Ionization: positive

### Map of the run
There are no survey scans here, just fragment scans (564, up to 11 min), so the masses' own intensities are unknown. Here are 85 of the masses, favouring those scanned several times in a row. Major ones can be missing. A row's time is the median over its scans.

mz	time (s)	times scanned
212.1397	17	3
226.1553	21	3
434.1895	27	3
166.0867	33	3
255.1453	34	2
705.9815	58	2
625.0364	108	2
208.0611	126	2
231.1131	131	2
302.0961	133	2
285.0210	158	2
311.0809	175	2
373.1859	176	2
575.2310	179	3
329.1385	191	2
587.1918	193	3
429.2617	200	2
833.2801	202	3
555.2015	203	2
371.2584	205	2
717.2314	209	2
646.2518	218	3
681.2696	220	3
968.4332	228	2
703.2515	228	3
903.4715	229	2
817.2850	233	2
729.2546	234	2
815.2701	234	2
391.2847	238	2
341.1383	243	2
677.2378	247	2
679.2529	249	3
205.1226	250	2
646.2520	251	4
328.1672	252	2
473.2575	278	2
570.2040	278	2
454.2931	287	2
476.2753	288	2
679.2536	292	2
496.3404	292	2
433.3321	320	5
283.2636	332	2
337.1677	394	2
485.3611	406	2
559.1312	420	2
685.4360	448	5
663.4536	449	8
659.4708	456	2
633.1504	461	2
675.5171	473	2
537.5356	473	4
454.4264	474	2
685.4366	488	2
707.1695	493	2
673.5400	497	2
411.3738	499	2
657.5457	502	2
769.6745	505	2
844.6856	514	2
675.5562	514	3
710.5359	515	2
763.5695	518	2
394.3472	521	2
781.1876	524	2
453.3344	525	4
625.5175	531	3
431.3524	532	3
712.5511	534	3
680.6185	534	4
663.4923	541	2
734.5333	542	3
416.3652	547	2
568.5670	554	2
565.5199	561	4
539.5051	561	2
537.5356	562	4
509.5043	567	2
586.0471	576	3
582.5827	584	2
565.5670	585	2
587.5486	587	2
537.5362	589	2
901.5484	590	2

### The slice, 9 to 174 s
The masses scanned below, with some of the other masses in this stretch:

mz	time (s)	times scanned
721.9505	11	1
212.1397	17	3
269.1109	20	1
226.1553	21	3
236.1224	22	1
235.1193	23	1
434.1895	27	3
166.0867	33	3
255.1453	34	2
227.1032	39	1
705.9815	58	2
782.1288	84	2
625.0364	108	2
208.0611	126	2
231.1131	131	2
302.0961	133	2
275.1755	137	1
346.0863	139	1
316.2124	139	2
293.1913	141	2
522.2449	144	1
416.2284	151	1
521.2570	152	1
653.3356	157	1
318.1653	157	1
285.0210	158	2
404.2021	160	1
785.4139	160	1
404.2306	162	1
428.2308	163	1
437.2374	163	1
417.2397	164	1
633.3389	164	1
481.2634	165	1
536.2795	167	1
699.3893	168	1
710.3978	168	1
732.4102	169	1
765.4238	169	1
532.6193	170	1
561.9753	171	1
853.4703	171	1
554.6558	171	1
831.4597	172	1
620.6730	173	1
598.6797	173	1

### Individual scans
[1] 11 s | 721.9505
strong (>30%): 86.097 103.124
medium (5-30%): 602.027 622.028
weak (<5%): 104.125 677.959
Fragments with one fitting formula: 103.124 C5H15N2+, 86.097 C5H12N+. Commonly read as 86.097 (leucine or isoleucine immonium), though other structures fit.

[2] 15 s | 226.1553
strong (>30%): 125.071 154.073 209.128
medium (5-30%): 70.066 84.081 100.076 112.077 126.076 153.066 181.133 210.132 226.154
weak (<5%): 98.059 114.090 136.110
Ion C11H20N3O2+, likely [M+H]+ of C11H19N3O2; structure open. (p = 0.80). Class: Carboxylic acids and derivatives.
Fragment ions:
- 226.154 precursor
- 209.128 C11H17N2O2+ loss of NH3
- 181.133 C10H17N2O+ loss of CH3NO
- 154.073 C7H10N2O2+•
- 153.066 C7H9N2O2+ loss of C4H11N
- 125.071 C6H9N2O+
- 112.077 C6H10NO+
- 100.076 C5H10NO+
- 84.081 C5H10N+
- 70.066 C4H8N+

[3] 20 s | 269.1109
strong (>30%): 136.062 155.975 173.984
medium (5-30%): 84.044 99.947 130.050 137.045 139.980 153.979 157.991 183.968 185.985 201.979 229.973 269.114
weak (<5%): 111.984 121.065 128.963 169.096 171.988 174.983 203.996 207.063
Fragments with one fitting formula: 136.062 C5H6N5+, 130.050 C5H8NO3+, 84.044 C4H6NO+. Commonly read as 136.062 (protonated adenine), 84.044 (glutamate or glutamine fragment), though other structures fit.

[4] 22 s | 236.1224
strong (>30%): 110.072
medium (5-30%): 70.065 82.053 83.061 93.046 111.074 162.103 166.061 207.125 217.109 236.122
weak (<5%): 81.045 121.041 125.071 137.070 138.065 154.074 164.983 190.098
[M+H]+ of C11H14N4O2, probably Cyclo(his-pro), O=C1C(Cc2cnc[nH]2)N=C(O)C2CCCN12. (p = 0.81) Class: Carboxylic acids and derivatives. What was isolated is the M+1 isotope of that ion.

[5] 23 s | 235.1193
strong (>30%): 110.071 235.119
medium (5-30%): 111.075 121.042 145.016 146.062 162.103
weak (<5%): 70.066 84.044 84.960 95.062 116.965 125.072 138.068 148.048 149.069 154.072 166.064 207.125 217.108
[M+H]+ of C11H14N4O2, probably Cyclo(his-pro), O=C1C(Cc2cnc[nH]2)N=C(O)C2CCCN12. (p = 0.85). Class: Carboxylic acids and derivatives.
Possible structures for C11H14N4O2 [M+H]+ (probability):
- Cyclo(his-pro), O=C1C(Cc2cnc[nH]2)N=C(O)C2CCCN12, p=85%
- other, p=15%
Fragment ions:
- 235.119 precursor
- 217.108 C11H13N4O+ loss of H2O
- 207.125 C10H15N4O+ loss of CO
- 162.103 C9H12N3+ loss of C2H3NO2
- 125.072 C6H9N2O+
- 110.071 C5H8N3+ histidine immonium
- 84.044 C4H6NO+
- 70.066 C4H8N+ pyrrolinium (proline/pyrrolidine immonium)

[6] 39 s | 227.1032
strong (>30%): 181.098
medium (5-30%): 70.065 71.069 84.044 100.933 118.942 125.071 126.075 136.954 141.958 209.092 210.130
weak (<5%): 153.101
[M+H]+ of C10H14N2O4; a weak lead is Cyclo(Pro-Glu), O=C(O)CCC1NC(=O)C2CCCN2C1=O or something close to it. (p = 0.52). Class: Carboxylic acids and derivatives.
Fragment ions:
- 209.092 C10H13N2O3+ loss of H2O
- 181.098 C9H13N2O2+ loss of CH2O2
- 125.071 C6H9N2O+
- 84.044 C4H6NO+
- 70.065 C4H8N+

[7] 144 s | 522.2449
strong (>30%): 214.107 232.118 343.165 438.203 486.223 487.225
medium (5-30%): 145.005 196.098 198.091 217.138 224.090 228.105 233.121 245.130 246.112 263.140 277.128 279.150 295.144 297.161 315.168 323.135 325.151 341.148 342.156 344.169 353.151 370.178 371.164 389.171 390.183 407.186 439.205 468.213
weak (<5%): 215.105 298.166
Neutral losses: 2 H2O to 486.223, 3 H2O to 468.213.

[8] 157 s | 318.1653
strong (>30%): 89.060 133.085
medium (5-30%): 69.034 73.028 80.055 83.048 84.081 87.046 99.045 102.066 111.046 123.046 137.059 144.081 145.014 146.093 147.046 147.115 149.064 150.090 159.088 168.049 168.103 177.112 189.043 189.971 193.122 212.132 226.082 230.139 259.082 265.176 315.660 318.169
Fragments with one fitting formula: 146.093 C5H12N3O2+, 144.081 C10H10N+, 89.060 C4H9O2+, 84.081 C5H10N+, 73.028 C3H5O2+, 69.034 C4H5O+. Commonly read as 89.060 (polyethylene glycol unit), 84.081 (lysine or pipecolate immonium), though other structures fit.

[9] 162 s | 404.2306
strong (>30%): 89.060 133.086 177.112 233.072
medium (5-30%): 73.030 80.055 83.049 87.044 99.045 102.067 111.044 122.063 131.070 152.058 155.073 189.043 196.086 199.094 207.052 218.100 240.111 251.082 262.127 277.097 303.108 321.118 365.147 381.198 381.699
Fragments with one fitting formula: 133.086 C6H13O3+, 131.070 C6H11O3+, 111.044 C6H7O2+, 102.067 C3H8N3O+, 89.060 C4H9O2+, 87.044 C4H7O2+, 83.049 C5H7O+. Commonly read as 133.086 (polyethylene glycol unit), 89.060 (polyethylene glycol unit), though other structures fit.

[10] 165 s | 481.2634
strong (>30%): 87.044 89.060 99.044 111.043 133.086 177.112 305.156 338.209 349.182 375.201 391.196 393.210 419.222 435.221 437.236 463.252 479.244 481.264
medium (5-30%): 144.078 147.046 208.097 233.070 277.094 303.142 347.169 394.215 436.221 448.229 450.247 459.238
Tentative composition C20H42NaO11+. (p = 0.65).
Possible structures for C20H42O11 [M+Na]+ (probability):
- decaethylene glycol, OCCOCCOCCOCCOCCOCCOCCOCCOCCOCCO, p=36%
- other, p=64%
Fragment ions:
- 481.264 precursor
- 463.252 C20H40NaO10+ loss of H2O
- 437.236 C18H38NaO10+ loss of C2H4O
- 435.221 C18H36NaO10+ loss of C2H6O
- 393.210 C16H34NaO9+ loss of C4H8O2
- 375.201 C18H31O8+
- 338.209 C19H30O5+•
- 303.142 C12H24NaO7+
- 177.112 C8H17O4+
- 133.086 C6H13O3+
- 111.043 C6H7O2+
- 99.044 C5H7O2+
- 89.060 C4H9O2+
- 87.044 C4H7O2+

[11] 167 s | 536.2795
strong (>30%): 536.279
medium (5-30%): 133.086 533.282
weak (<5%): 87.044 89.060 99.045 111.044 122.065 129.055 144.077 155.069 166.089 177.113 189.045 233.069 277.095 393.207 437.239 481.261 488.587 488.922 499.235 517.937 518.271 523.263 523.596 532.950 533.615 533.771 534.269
Fragments with one fitting formula: 144.077 C5H10N3O2+, 133.086 C6H13O3+, 129.055 C6H9O3+, 111.044 C6H7O2+, 99.045 C5H7O2+, 89.060 C4H9O2+, 87.044 C4H7O2+. Commonly read as 133.086 (polyethylene glycol unit), 89.060 (polyethylene glycol unit), though other structures fit.

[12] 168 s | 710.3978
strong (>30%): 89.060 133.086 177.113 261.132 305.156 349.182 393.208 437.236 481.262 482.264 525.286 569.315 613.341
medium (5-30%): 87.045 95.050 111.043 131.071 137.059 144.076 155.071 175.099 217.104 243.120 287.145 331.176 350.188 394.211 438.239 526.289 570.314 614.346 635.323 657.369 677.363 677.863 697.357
Fragments with one fitting formula: 133.086 C6H13O3+, 95.050 C6H7O+, 89.060 C4H9O2+, 87.045 C4H7O2+. Commonly read as 133.086 (polyethylene glycol unit), 89.060 (polyethylene glycol unit), though other structures fit.

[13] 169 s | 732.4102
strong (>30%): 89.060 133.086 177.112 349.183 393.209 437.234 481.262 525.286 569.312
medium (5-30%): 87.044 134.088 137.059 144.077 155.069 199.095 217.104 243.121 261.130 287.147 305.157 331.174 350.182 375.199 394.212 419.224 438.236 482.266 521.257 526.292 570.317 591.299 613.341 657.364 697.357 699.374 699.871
Fragments with one fitting formula: 144.077 C5H10N3O2+, 133.086 C6H13O3+, 89.060 C4H9O2+, 87.044 C4H7O2+. Commonly read as 133.086 (polyethylene glycol unit), 89.060 (polyethylene glycol unit), though other structures fit.

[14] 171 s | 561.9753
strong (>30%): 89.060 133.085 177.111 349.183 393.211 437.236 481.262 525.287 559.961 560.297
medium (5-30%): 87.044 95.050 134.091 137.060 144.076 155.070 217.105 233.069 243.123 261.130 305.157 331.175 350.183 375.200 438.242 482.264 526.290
Fragments with one fitting formula: 144.076 C5H10N3O2+, 95.050 C6H7O+, 89.060 C4H9O2+, 87.044 C4H7O2+. Commonly read as 89.060 (polyethylene glycol unit), though other structures fit.

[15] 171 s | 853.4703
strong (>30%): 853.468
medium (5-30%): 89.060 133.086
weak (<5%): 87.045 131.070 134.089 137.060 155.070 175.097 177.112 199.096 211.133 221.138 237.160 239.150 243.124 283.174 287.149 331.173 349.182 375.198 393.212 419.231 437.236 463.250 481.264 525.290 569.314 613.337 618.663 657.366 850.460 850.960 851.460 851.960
Fragments with one fitting formula: 155.070 C8H11O3+, 133.086 C6H13O3+, 89.060 C4H9O2+. Commonly read as 133.086 (polyethylene glycol unit), 89.060 (polyethylene glycol unit), though other structures fit.

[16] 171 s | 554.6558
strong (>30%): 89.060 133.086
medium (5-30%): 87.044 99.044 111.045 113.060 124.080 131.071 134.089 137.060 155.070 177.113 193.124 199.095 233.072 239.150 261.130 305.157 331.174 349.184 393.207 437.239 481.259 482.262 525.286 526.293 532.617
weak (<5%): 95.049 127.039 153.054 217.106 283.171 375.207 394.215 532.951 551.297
Fragments with one fitting formula: 133.086 C6H13O3+, 131.071 C6H11O3+, 113.060 C6H9O2+, 99.044 C5H7O2+, 89.060 C4H9O2+. Commonly read as 133.086 (polyethylene glycol unit), 89.060 (polyethylene glycol unit), though other structures fit.

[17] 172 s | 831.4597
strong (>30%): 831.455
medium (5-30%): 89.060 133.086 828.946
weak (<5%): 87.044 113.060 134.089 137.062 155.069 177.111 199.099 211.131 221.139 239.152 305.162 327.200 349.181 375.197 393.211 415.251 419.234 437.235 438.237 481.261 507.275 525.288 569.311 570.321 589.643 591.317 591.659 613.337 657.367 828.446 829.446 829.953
Fragments with one fitting formula: 133.086 C6H13O3+, 113.060 C6H9O2+, 87.044 C4H7O2+. Commonly read as 133.086 (polyethylene glycol unit), though other structures fit.

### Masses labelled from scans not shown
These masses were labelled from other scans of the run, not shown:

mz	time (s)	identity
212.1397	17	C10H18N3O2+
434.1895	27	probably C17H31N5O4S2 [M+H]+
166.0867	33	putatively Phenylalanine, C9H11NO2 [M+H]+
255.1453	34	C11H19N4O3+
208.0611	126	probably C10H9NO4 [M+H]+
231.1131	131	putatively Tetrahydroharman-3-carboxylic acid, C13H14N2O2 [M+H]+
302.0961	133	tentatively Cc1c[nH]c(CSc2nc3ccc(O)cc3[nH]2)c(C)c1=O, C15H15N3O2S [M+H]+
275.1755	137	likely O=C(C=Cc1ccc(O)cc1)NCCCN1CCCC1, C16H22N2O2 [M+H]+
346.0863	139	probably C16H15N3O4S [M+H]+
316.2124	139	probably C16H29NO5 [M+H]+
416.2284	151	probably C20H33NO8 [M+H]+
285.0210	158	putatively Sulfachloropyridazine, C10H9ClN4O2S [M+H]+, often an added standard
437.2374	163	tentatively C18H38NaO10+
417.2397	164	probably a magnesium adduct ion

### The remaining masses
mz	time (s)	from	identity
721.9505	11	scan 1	not assigned
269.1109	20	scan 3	not assigned
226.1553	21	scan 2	probably C11H19N3O2 [M+H]+
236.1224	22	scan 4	perhaps an isotope peak of C11H15N4O2+
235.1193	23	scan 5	likely Cyclo(his-pro), C11H14N4O2 [M+H]+
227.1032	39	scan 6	tentatively Cyclo(Pro-Glu) or an isomer, C10H14N2O4 [M+H]+
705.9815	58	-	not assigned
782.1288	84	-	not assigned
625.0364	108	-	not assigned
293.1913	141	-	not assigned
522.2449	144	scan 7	not assigned
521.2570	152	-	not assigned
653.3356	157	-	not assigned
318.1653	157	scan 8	not assigned
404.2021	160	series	likely an ethoxylated polymer, one of a series with steps of C2H4O
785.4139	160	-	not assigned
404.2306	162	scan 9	not assigned
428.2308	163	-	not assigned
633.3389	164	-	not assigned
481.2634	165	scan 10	tentatively C20H42NaO11+
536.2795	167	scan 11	not assigned
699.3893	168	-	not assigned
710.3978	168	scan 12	not assigned
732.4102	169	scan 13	not assigned
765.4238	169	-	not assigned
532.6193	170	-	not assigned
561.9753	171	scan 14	not assigned
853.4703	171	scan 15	not assigned
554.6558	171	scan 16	not assigned
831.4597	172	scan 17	not assigned
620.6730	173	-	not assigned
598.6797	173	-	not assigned